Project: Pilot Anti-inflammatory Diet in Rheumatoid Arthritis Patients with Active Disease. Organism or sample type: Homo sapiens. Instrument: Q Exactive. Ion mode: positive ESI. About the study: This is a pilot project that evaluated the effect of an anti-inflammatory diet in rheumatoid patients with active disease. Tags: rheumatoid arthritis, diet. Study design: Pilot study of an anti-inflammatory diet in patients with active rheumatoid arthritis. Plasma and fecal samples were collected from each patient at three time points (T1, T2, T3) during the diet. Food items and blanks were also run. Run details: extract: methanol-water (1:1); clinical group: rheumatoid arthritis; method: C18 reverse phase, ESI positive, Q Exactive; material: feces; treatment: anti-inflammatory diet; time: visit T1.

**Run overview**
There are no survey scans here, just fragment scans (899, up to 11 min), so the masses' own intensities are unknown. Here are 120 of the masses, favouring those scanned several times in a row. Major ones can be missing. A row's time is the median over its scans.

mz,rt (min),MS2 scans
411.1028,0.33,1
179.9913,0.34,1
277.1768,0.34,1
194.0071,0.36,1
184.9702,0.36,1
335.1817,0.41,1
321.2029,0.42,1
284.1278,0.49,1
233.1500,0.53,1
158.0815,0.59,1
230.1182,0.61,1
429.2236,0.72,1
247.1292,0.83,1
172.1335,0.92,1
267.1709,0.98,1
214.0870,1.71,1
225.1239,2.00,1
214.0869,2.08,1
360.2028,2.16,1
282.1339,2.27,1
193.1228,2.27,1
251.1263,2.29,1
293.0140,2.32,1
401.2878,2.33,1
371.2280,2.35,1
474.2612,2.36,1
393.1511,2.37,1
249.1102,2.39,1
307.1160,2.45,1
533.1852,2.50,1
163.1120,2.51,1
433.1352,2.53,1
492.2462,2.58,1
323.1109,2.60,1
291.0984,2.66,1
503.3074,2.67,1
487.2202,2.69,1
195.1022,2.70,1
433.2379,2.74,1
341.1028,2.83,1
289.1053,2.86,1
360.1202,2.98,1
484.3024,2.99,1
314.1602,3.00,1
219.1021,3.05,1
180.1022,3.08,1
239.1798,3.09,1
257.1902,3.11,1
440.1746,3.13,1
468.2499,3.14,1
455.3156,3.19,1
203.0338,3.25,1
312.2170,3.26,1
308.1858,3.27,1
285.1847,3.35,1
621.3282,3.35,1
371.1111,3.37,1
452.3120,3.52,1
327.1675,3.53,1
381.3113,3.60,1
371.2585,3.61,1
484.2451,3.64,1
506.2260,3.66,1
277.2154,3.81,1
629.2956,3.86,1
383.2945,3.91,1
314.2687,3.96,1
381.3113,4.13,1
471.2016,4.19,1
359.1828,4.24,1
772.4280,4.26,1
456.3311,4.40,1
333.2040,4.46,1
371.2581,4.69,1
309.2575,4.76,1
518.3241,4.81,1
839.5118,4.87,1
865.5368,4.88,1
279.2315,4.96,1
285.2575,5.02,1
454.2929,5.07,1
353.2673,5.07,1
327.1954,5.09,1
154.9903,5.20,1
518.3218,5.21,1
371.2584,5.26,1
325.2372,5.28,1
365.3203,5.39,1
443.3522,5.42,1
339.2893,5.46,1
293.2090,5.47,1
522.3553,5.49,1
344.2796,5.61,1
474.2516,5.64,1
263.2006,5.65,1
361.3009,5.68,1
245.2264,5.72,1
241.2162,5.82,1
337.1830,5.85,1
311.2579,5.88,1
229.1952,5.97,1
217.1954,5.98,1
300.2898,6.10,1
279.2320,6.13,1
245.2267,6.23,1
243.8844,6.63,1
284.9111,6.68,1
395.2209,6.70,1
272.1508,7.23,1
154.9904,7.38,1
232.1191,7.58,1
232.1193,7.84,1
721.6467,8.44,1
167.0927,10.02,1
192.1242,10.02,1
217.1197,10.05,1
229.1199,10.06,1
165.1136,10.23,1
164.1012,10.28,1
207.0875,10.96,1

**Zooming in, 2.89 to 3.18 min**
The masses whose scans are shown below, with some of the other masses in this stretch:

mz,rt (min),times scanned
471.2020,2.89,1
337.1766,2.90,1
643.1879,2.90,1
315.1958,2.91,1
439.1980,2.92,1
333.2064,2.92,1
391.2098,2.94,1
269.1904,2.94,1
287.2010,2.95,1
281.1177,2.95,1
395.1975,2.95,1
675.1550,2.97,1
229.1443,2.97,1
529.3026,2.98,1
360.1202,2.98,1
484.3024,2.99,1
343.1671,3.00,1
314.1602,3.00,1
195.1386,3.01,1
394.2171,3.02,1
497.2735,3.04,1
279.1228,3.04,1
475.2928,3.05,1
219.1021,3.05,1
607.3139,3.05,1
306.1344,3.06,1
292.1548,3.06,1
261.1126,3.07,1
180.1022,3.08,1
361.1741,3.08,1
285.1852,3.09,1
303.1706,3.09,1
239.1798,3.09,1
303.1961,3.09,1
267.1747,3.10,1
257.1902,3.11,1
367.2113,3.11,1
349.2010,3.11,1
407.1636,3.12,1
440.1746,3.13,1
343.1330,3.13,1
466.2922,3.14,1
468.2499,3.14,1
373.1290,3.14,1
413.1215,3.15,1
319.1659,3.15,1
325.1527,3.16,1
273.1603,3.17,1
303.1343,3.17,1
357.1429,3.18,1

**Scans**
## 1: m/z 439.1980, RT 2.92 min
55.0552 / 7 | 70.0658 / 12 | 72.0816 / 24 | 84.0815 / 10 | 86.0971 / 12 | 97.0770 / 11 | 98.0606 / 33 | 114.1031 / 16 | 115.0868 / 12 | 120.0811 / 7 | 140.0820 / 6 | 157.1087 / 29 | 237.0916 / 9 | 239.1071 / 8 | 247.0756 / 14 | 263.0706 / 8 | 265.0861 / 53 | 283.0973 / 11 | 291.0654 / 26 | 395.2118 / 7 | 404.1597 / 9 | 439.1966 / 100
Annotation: Tentatively NC(N)=NCCCCNC(=O)C1c2cc(C=CC(=O)O)ccc2OC1c1ccc(O)cc1 or a related isomer (C23H26N4O5, [M+H]+).
Possible structures for C23H26N4O5 [M+H]+ (probability): NC(N)=NCCCCNC(=O)C1c2cc(C=CC(=O)O)ccc2OC1c1ccc(O)cc1, p=38%; NC(N)=NCCCCNC(=O)C=Cc1ccc2c(c1)C(C(=O)O)C(c1ccc(O)cc1)O2, p=7%; N=C(N)NCCCCNC(=O)C1C(=Cc2ccc(O)cc2)C(=O)OC1c1ccc(O)cc1 (in silico), p=3%; other, p=52%
Assigned peaks: 439.1966 C23H27N4O5+ (precursor); 291.0654 C18H11O4+; 283.0973 C17H15O4+; 265.0861 C17H13O3+; 263.0706 C17H11O3+; 247.0756 C17H11O2+; 239.1071 C16H15O2+; 237.0916 C16H13O2+; 157.1087 C6H13N4O+; 140.0820 C6H10N3O+; 120.0811 C8H10N+; 115.0868 C5H11N2O+; 114.1031 C5H12N3+; 98.0606 C5H8NO+; 97.0770 C5H9N2+; 86.0971 C5H12N+; 84.0815 C5H10N+; 72.0816 C4H10N+; 70.0658 C4H8N+; 55.0552 C4H7+

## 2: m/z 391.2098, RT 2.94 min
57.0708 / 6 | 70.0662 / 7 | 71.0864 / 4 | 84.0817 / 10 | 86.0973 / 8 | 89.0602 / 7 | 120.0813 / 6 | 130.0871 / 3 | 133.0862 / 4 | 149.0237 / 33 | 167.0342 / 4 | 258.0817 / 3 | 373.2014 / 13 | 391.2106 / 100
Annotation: Losses from the precursor: H2O to 373.2014. Low-mass fragments fit 133.0862 C6H13O3+, 130.0871 C6H12NO2+, 120.0813 C8H10N+, 89.0602 C4H9O2+, 86.0973 C5H12N+, 84.0817 C5H10N+, 71.0864 C5H11+. Possible markers: 120.0813 (phenylalanine immonium), 89.0602 (polyethylene glycol unit), 86.0973 (leucine or isoleucine immonium).

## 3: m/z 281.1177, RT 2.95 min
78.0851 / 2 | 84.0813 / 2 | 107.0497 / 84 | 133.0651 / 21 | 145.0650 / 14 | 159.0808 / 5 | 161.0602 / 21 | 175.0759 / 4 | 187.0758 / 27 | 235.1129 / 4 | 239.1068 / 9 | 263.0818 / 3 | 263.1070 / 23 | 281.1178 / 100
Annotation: Ion formula C18H17O3+; adduct and structure open.
Assigned peaks: 281.1178 C18H17O3+ (precursor); 263.1070 C18H15O2+ (loss of H2O); 239.1068 C16H15O2+ (loss of C2H2O); 235.1129 C17H15O+ (loss of CH2O2); 187.0758 C12H11O2+ (loss of C6H6O); 175.0759 C11H11O2+; 161.0602 C10H9O2+; 159.0808 C11H11O+; 145.0650 C10H9O+; 133.0651 C9H9O+; 107.0497 C7H7O+

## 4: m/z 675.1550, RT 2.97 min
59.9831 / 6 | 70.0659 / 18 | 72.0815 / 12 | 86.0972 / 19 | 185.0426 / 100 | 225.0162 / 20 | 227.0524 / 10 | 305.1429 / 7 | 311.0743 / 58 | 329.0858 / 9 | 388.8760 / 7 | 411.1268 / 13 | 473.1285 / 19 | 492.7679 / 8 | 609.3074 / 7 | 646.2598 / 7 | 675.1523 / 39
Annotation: Low-mass fragments fit 86.0972 C5H12N+, 72.0815 C4H10N+, 70.0659 C4H8N+. Possible markers: 86.0972 (leucine or isoleucine immonium), 70.0659 (proline immonium).

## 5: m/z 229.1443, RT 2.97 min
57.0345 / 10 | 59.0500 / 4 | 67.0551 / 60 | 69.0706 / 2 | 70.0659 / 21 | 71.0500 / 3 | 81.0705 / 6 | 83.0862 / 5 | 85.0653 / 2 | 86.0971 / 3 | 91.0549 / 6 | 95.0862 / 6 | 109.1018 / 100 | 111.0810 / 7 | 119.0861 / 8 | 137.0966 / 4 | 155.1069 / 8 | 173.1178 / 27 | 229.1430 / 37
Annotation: Low-mass fragments fit 173.1178 C9H17O3+, 155.1069 C9H15O2+, 111.0810 C7H11O+, 109.1018 C8H13+, 95.0862 C7H11+, 83.0862 C6H11+, 81.0705 C6H9+, 70.0659 C4H8N+, 67.0551 C5H7+. Possible markers: 70.0659 (proline immonium).

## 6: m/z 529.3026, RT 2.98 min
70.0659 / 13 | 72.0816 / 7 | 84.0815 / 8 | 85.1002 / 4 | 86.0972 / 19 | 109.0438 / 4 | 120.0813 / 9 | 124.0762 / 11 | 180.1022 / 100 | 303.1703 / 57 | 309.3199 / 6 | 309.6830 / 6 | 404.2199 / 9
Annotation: Low-mass fragments fit 124.0762 C7H10NO+, 120.0813 C8H10N+, 86.0972 C5H12N+, 84.0815 C5H10N+, 72.0816 C4H10N+, 70.0659 C4H8N+. Possible markers: 86.0972 (leucine or isoleucine immonium). Candidate ion formulas, none certain: C28H41N4O6+, score 0.17.

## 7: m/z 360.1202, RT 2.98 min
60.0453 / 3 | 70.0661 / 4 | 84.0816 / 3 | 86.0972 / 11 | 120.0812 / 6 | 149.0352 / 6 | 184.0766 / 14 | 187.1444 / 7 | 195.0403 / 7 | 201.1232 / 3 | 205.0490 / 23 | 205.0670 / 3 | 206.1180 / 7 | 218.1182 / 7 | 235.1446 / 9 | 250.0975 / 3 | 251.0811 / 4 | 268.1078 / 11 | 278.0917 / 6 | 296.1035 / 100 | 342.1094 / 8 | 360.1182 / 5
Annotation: Low-mass fragments fit 120.0812 C8H10N+, 86.0972 C5H12N+.

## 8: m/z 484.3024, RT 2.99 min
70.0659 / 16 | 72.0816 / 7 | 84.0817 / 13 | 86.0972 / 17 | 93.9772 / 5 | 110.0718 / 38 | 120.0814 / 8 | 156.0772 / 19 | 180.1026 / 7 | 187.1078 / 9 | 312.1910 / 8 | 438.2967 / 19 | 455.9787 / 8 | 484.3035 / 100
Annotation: Best ion formula, uncertain: C24H42N3O7+. This scan alone may not settle the call.
Assigned peaks: 484.3035 C24H42N3O7+ (precursor); 438.2967 C23H40N3O5+ (loss of CH2O2); 187.1078 C8H15N2O3+; 180.1026 C10H14NO2+; 156.0772 C6H10N3O2+; 120.0814 C8H10N+; 110.0718 C5H8N3+; 86.0972 C5H12N+; 84.0817 C5H10N+; 72.0816 C4H10N+; 70.0659 C4H8N+

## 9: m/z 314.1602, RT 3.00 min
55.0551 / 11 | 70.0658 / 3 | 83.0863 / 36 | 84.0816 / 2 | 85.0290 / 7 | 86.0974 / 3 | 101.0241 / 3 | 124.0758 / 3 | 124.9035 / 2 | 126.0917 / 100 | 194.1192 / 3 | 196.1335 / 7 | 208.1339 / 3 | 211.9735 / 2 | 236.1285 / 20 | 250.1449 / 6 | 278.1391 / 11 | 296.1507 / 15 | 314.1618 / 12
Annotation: Ion formula C15H24NO6+; adduct and structure open. Likely class: Carboxylic acids and derivatives.
Assigned peaks: 314.1618 C15H24NO6+ (precursor); 296.1507 C15H22NO5+ (loss of H2O); 278.1391 C15H20NO4+ (loss of 2 H2O); 250.1449 C14H20NO3+ (loss of CH2O2 + H2O); 236.1285 C13H18NO3+ (loss of C2H6O3); 196.1335 C11H18NO2+; 126.0917 C7H12NO+; 85.0290 C4H5O2+; 83.0863 C6H11+; 55.0551 C4H7+

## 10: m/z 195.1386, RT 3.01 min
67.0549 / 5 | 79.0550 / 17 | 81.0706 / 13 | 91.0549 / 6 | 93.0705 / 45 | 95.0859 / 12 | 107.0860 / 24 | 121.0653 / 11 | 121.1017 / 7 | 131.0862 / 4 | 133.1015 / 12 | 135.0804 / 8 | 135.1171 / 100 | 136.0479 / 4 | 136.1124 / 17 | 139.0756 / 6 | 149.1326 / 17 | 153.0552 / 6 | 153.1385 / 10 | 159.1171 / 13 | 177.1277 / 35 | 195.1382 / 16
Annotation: Ion formula C12H19O2+; adduct and structure open.
Assigned peaks: 195.1382 C12H19O2+ (precursor); 177.1277 C12H17O+ (loss of H2O); 159.1171 C12H15+ (loss of 2 H2O); 149.1326 C11H17+ (loss of CH2O2); 139.0756 C8H11O2+ (loss of C4H8); 135.1171 C10H15+ (loss of C2H4O2); 135.0804 C9H11O+ (loss of C3H8O); 133.1015 C10H13+ (loss of C2H6O2); 131.0862 C10H11+; 121.1017 C9H13+ (loss of C3H6O2); 121.0653 C8H9O+ (loss of C4H10O); 107.0860 C8H11+ (loss of C4H8O2); 95.0859 C7H11+; 93.0705 C7H9+; 91.0549 C7H7+; 81.0706 C6H9+; 79.0550 C6H7+; 67.0549 C5H7+

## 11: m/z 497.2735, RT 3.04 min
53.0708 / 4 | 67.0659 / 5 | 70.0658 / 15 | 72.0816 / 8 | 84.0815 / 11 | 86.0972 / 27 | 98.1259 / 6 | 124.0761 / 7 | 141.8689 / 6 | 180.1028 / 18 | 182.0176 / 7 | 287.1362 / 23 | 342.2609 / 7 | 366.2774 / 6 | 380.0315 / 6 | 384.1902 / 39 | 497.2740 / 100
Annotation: Best ion formula, uncertain: C25H38N4NaO5+.
Assigned peaks: 497.2740 C25H38N4NaO5+ (precursor); 384.1902 C19H27N3NaO4+; 287.1362 C11H19N4O5+; 182.0176 C4H5N3NaO4+; 180.1028 C10H14NO2+; 124.0761 C7H10NO+; 86.0972 C5H12N+; 84.0815 C5H10N+; 72.0816 C4H10N+; 70.0658 C4H8N+

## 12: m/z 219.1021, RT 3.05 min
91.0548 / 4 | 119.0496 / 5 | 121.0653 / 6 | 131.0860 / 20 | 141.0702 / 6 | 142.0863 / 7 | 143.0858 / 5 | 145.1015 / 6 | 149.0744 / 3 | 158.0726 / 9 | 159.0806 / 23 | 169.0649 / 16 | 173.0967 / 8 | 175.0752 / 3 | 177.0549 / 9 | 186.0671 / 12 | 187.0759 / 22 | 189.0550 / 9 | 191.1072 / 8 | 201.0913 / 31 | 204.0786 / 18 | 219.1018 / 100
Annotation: Ion formula C13H15O3+; adduct and structure open.
Assigned peaks: 219.1018 C13H15O3+ (precursor); 204.0786 C12H12O3+•; 201.0913 C13H13O2+ (loss of H2O); 191.1072 C12H15O2+ (loss of CO); 189.0550 C11H9O3+ (loss of C2H6); 187.0759 C12H11O2+ (loss of CH4O); 177.0549 C10H9O3+ (loss of C3H6); 175.0752 C11H11O2+ (loss of C2H4O); 173.0967 C12H13O+ (loss of CH2O2); 169.0649 C12H9O+; 159.0806 C11H11O+ (loss of C2H4O2); 158.0726 C11H10O+•; 145.1015 C11H13+ (loss of C2H2O3); 143.0858 C11H11+ (loss of C2H4O3); 141.0702 C11H9+ (loss of C2H6O3); 131.0860 C10H11+ (loss of C3H4O3); 121.0653 C8H9O+ (loss of C5H6O2); 119.0496 C8H7O+; 91.0548 C7H7+

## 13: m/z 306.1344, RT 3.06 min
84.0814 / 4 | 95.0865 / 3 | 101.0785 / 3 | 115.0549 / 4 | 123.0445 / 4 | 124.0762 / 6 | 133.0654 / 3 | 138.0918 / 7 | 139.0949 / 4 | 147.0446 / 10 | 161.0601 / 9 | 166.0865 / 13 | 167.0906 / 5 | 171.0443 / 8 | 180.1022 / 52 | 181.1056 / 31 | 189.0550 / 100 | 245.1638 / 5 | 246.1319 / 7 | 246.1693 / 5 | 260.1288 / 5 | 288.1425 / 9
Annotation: Best ion formula, uncertain: C16H20NO5+.
Assigned peaks: 260.1288 C15H18NO3+ (loss of CH2O2); 189.0550 C11H9O3+; 180.1022 C10H14NO2+; 171.0443 C11H7O2+; 166.0865 C9H12NO2+; 161.0601 C10H9O2+; 147.0446 C9H7O2+; 138.0918 C8H12NO+; 124.0762 C7H10NO+; 123.0445 C7H7O2+

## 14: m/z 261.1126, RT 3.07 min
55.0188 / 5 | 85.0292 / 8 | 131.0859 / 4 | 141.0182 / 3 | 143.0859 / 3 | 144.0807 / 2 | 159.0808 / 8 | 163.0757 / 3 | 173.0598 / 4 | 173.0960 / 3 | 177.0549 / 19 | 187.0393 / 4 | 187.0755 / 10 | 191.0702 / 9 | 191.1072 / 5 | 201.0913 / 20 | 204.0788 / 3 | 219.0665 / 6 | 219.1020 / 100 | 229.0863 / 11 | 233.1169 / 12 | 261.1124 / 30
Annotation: Ion formula C15H17O4+; adduct and structure open.
Possible structures for C15H16O4 [M+H]+ (probability): COc1c2c(cc3c1CCC(=O)O3)OC(C)(C)C=C2, p=10%; other, p=90%
Assigned peaks: 261.1124 C15H17O4+ (precursor); 229.0863 C14H13O3+ (loss of CH4O); 219.1020 C13H15O3+ (loss of C2H2O); 219.0665 C12H11O4+ (loss of C3H6); 201.0913 C13H13O2+ (loss of C2H4O2); 191.1072 C12H15O2+ (loss of C3H2O2); 191.0702 C11H11O3+ (loss of C4H6O); 187.0755 C12H11O2+ (loss of C3H6O2); 177.0549 C10H9O3+ (loss of C5H8O); 159.0808 C11H11O+; 85.0292 C4H5O2+; 55.0188 C3H3O+

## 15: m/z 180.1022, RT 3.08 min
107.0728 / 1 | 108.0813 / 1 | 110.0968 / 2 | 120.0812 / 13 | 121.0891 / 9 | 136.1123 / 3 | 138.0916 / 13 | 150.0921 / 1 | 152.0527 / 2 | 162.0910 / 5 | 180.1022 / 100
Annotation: Ion formula C10H14NO2+; adduct and structure open.
Assigned peaks: 180.1022 C10H14NO2+ (precursor); 162.0910 C10H12NO+ (loss of H2O); 150.0921 C9H12NO+ (loss of CH2O); 138.0916 C8H12NO+ (loss of C2H2O); 136.1123 C9H14N+ (loss of CO2); 121.0891 C8H11N+•; 120.0812 C8H10N+ (loss of C2H4O2); 110.0968 C7H12N+ (loss of C3H2O2); 108.0813 C7H10N+ (loss of C3H4O2)

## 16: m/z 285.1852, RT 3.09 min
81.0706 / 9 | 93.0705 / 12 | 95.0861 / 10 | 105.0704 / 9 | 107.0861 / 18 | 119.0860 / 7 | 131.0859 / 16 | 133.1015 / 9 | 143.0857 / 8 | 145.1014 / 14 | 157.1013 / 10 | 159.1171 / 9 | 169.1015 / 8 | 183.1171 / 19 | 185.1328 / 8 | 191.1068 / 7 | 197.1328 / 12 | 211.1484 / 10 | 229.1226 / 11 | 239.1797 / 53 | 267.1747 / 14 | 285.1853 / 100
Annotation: Ion formula C19H25O2+; adduct and structure open.
Assigned peaks: 285.1853 C19H25O2+ (precursor); 267.1747 C19H23O+ (loss of H2O); 239.1797 C18H23+ (loss of CH2O2); 229.1226 C15H17O2+ (loss of C4H8); 211.1484 C16H19+ (loss of C3H6O2); 197.1328 C15H17+ (loss of C4H8O2); 191.1068 C12H15O2+ (loss of C7H10); 185.1328 C14H17+; 183.1171 C14H15+; 169.1015 C13H13+; 159.1171 C12H15+; 157.1013 C12H13+; 145.1014 C11H13+; 143.0857 C11H11+; 133.1015 C10H13+; 131.0859 C10H11+; 119.0860 C9H11+; 107.0861 C8H11+; 105.0704 C8H9+; 95.0861 C7H11+; 93.0705 C7H9+; 81.0706 C6H9+

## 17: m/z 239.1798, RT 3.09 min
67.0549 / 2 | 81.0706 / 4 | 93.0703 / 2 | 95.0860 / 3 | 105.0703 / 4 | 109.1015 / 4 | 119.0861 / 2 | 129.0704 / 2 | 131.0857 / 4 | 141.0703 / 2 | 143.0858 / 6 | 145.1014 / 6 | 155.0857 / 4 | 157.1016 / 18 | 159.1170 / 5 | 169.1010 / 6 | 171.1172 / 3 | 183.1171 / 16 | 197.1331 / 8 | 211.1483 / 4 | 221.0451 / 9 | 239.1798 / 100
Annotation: Ion formula C18H23+; adduct and structure open.
Assigned peaks: 239.1798 C18H23+ (precursor); 211.1483 C16H19+ (loss of C2H4); 197.1331 C15H17+ (loss of C3H6); 183.1171 C14H15+ (loss of C4H8); 171.1172 C13H15+ (loss of C5H8); 169.1010 C13H13+ (loss of C5H10); 159.1170 C12H15+ (loss of C6H8); 157.1016 C12H13+ (loss of C6H10); 155.0857 C12H11+ (loss of C6H12); 145.1014 C11H13+ (loss of C7H10); 143.0858 C11H11+ (loss of C7H12); 141.0703 C11H9+ (loss of C7H14); 131.0857 C10H11+; 129.0704 C10H9+; 119.0861 C9H11+; 109.1015 C8H13+; 105.0703 C8H9+; 95.0860 C7H11+; 93.0703 C7H9+; 81.0706 C6H9+; 67.0549 C5H7+

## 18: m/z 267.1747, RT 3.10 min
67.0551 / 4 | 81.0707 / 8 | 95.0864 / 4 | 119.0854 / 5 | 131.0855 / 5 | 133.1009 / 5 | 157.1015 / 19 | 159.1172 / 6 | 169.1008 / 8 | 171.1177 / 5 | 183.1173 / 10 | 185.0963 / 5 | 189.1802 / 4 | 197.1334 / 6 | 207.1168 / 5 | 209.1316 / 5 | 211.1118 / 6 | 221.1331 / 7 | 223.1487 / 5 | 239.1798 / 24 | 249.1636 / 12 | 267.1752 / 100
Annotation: Ion formula C19H23O+; adduct and structure open.
Possible structures (probability): CC12CCC(O)CC1=CCC1C2CCC2(C)C(=O)C3OC3C12 as [M+H-2H2O]+, p=10%; acalycixeniolide C, C=C=CCC=C1C(=O)OCC2C(=C)CCC=C(C)CCC12 as [M+H-H2O]+, p=4%; other, p=86%
Assigned peaks: 267.1752 C19H23O+ (precursor); 239.1798 C18H23+ (loss of CO); 223.1487 C17H19+ (loss of C2H4O); 221.1331 C17H17+ (loss of C2H6O); 211.1118 C15H15O+ (loss of C4H8); 207.1168 C16H15+ (loss of C3H8O); 197.1334 C15H17+ (loss of C4H6O); 185.0963 C13H13O+ (loss of C6H10); 183.1173 C14H15+ (loss of C5H8O); 171.1177 C13H15+ (loss of C6H8O); 169.1008 C13H13+ (loss of C6H10O); 159.1172 C12H15+; 157.1015 C12H13+; 133.1009 C10H13+; 131.0855 C10H11+; 119.0854 C9H11+; 95.0864 C7H11+; 81.0707 C6H9+; 67.0551 C5H7+

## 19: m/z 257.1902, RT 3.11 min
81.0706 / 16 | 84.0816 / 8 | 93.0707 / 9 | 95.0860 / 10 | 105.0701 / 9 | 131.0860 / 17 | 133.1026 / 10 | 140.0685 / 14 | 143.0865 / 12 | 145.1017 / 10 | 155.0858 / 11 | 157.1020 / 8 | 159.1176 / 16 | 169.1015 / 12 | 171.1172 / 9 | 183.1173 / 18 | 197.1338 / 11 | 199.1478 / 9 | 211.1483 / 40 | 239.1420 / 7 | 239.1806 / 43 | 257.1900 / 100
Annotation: Formula only (level 4): ion C18H25O+; adduct uncertain.
Assigned peaks: 257.1900 C18H25O+ (precursor); 239.1806 C18H23+ (loss of H2O); 211.1483 C16H19+ (loss of C2H6O); 197.1338 C15H17+ (loss of C3H8O); 183.1173 C14H15+ (loss of C4H10O); 171.1172 C13H15+ (loss of C5H10O); 169.1015 C13H13+ (loss of C5H12O); 159.1176 C12H15+ (loss of C6H10O); 157.1020 C12H13+; 155.0858 C12H11+; 145.1017 C11H13+; 143.0865 C11H11+; 133.1026 C10H13+; 131.0860 C10H11+; 105.0701 C8H9+; 95.0860 C7H11+; 93.0707 C7H9+; 81.0706 C6H9+

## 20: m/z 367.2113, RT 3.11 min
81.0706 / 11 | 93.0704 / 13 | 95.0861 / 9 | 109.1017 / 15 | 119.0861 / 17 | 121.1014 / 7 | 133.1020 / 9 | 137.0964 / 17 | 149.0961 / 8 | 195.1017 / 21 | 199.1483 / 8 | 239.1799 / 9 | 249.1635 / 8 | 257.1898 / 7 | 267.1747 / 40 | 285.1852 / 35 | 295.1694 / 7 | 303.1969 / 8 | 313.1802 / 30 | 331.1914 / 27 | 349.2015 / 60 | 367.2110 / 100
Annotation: Ion formula C20H31O6+; adduct and structure open.
Assigned peaks: 367.2110 C20H31O6+ (precursor); 349.2015 C20H29O5+ (loss of H2O); 331.1914 C20H27O4+ (loss of 2 H2O); 313.1802 C20H25O3+ (loss of 3 H2O); 303.1969 C19H27O3+ (loss of CH2O2 + H2O); 295.1694 C20H23O2+; 285.1852 C19H25O2+; 267.1747 C19H23O+; 239.1799 C18H23+; 199.1483 C15H19+; 195.1017 C11H15O3+; 149.0961 C10H13O+; 137.0964 C9H13O+; 133.1020 C10H13+; 121.1014 C9H13+; 119.0861 C9H11+; 109.1017 C8H13+; 95.0861 C7H11+; 93.0704 C7H9+; 81.0706 C6H9+

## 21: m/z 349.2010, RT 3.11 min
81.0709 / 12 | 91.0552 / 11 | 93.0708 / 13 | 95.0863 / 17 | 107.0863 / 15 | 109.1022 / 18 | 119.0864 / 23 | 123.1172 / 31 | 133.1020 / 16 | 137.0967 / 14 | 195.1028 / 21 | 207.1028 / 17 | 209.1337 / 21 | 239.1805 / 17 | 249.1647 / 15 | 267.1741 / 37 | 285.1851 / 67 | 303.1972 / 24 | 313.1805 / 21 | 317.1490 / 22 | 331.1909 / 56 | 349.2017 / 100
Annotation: Ion formula C20H29O5+; adduct and structure open.
Possible structures for C20H28O5 [M+H]+ (probability): Gibberellin A14, C=C1CC23CC1CCC2C1(C)CCC(O)C(C)(C(=O)O)C1C3C(=O)O, p=6%; C=C1CC23CC1(O)CC(O)C2C1(C)CCCC2(C)C(=O)OC(C21)C3O, p=3%; CC1C(=O)C23CC1CCC2C12COC(O)C1C(C)(C)CCC2OC3=O, p=3%; other, p=88%
Assigned peaks: 349.2017 C20H29O5+ (precursor); 331.1909 C20H27O4+ (loss of H2O); 313.1805 C20H25O3+ (loss of 2 H2O); 303.1972 C19H27O3+ (loss of CH2O2); 285.1851 C19H25O2+ (loss of CH2O2 + H2O); 249.1647 C19H21+; 239.1805 C18H23+; 207.1028 C12H15O3+; 195.1028 C11H15O3+; 137.0967 C9H13O+; 133.1020 C10H13+; 123.1172 C9H15+; 119.0864 C9H11+; 109.1022 C8H13+; 107.0863 C8H11+; 95.0863 C7H11+; 93.0708 C7H9+; 91.0552 C7H7+; 81.0709 C6H9+

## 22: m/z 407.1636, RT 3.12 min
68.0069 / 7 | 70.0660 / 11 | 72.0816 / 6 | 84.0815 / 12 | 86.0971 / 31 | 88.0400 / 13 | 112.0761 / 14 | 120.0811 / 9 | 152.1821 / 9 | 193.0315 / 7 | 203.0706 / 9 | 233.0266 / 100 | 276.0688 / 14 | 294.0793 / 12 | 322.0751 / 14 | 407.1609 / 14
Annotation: Likely formula C20H26N2O5S ([M+H]+, ion C20H27N2O5S+).
Assigned peaks: 407.1609 C20H27N2O5S+ (precursor); 322.0751 C15H16NO5S+ (loss of C5H11N); 276.0688 C14H14NO3S+; 233.0266 C12H9O3S+; 203.0706 C12H11O3+; 193.0315 C10H9O2S+; 120.0811 C8H10N+; 112.0761 C6H10NO+; 88.0400 C3H6NO2+; 86.0971 C5H12N+; 84.0815 C5H10N+; 72.0816 C4H10N+; 70.0660 C4H8N+

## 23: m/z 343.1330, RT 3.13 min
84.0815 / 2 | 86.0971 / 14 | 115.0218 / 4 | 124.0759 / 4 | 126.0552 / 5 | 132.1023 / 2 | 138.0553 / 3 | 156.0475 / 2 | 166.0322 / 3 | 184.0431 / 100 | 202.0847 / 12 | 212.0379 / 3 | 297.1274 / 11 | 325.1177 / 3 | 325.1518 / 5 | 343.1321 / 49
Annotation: Best ion formula, uncertain: C15H23N2O5S+.
Assigned peaks: 343.1321 C15H23N2O5S+ (precursor); 297.1274 C14H21N2O3S+ (loss of CH2O2); 184.0431 C8H10NO2S+; 126.0552 C6H8NO2+; 115.0218 C5H7OS+; 86.0971 C5H12N+

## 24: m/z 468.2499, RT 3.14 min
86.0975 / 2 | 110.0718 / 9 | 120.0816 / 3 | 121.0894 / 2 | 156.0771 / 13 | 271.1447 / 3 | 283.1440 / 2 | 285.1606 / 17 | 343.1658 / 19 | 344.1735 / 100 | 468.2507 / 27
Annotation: Best ion formula, uncertain: C26H34N3O5+. May be an in-source fragment.
Assigned peaks: 468.2507 C26H34N3O5+ (precursor); 344.1735 C19H24N2O4+•; 343.1658 C19H23N2O4+; 285.1606 C17H21N2O2+; 156.0771 C6H10N3O2+; 110.0718 C5H8N3+

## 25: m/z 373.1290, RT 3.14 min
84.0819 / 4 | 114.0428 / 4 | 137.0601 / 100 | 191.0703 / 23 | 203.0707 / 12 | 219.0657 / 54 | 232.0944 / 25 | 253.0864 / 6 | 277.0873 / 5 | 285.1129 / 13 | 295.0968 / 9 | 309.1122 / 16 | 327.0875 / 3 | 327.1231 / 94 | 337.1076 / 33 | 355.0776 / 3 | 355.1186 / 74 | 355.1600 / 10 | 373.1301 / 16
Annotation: Ion formula C20H21O7+; adduct and structure open.
Assigned peaks: 373.1301 C20H21O7+ (precursor); 355.1186 C20H19O6+ (loss of H2O); 337.1076 C20H17O5+ (loss of 2 H2O); 327.1231 C19H19O5+ (loss of CH2O2); 309.1122 C19H17O4+ (loss of CH2O2 + H2O); 295.0968 C18H15O4+ (loss of C2H6O3); 285.1129 C17H17O4+ (loss of C3H4O3); 277.0873 C18H13O3+; 253.0864 C16H13O3+; 219.0657 C12H11O4+; 203.0707 C12H11O3+; 191.0703 C11H11O3+; 137.0601 C8H9O2+

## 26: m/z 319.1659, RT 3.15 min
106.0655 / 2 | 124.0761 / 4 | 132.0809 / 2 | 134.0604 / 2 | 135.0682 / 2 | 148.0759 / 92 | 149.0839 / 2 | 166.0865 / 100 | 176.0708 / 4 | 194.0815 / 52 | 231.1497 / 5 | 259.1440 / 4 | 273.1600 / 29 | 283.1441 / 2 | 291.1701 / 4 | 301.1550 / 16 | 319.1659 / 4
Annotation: Likely formula C17H22N2O4 ([M+H]+, ion C17H23N2O4+).
Assigned peaks: 319.1659 C17H23N2O4+ (precursor); 301.1550 C17H21N2O3+ (loss of H2O); 273.1600 C16H21N2O2+ (loss of CH2O2); 231.1497 C14H19N2O+ (loss of C3H4O3); 194.0815 C10H12NO3+; 176.0708 C10H10NO2+; 166.0865 C9H12NO2+; 148.0759 C9H10NO+; 124.0761 C7H10NO+

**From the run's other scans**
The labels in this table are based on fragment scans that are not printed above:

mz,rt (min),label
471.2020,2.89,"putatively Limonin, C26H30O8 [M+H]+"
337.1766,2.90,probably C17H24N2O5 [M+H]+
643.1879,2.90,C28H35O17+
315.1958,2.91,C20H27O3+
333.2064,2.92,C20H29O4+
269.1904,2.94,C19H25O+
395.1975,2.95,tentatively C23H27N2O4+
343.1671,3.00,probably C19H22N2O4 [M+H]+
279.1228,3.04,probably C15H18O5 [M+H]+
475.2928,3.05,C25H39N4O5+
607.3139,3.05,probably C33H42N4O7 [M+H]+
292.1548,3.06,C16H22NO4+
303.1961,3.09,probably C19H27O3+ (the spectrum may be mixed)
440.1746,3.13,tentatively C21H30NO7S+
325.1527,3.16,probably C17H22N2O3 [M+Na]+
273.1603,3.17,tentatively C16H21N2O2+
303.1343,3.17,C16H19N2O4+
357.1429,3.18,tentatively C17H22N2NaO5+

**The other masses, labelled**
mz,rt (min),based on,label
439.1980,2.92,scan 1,"tentatively NC(N)=NCCCCNC(=O)C1c2cc(C=CC(=O)O)ccc2OC1c1ccc(O)cc1 or an isomer, C23H26N4O5 [M+H]+"
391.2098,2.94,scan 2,no label
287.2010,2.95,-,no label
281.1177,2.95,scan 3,C18H17O3+
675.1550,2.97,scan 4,no label
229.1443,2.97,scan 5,no label
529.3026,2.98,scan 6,no label
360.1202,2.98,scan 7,no label
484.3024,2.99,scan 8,tentatively C24H42N3O7+
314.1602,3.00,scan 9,C15H24NO6+
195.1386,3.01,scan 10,C12H19O2+
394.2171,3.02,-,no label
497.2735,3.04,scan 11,tentatively C25H38N4NaO5+
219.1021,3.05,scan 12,C13H15O3+
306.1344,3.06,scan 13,tentatively C16H20NO5+
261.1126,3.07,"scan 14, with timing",probably [M+H-H2O]+ of the molecule that gives 279.1228 (C15H18O5)
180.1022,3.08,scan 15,C10H14NO2+
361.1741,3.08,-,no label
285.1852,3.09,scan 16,C19H25O2+
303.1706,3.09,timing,probably [M+H]+ of the molecule that gives 325.1527 (C17H22N2O3)
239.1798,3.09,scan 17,C18H23+
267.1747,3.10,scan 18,C19H23O+
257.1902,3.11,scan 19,C18H25O+
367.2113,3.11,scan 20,C20H31O6+
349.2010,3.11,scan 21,C20H29O5+
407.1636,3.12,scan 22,probably C20H26N2O5S [M+H]+
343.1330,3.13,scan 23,tentatively C15H23N2O5S+
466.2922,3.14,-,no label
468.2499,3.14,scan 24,tentatively C26H34N3O5+
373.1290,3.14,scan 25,C20H21O7+
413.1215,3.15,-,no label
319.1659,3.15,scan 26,probably C17H22N2O4 [M+H]+

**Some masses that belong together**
- At 3.04 min, 2 masses probably come from one molecule, C15H18O5: 279.1228 [M+H]+ and 261.1126 [M+H-H2O]+.
- At 3.16 min, 2 masses probably come from one molecule, C17H22N2O3: 325.1527 [M+Na]+ and 303.1706 [M+H]+.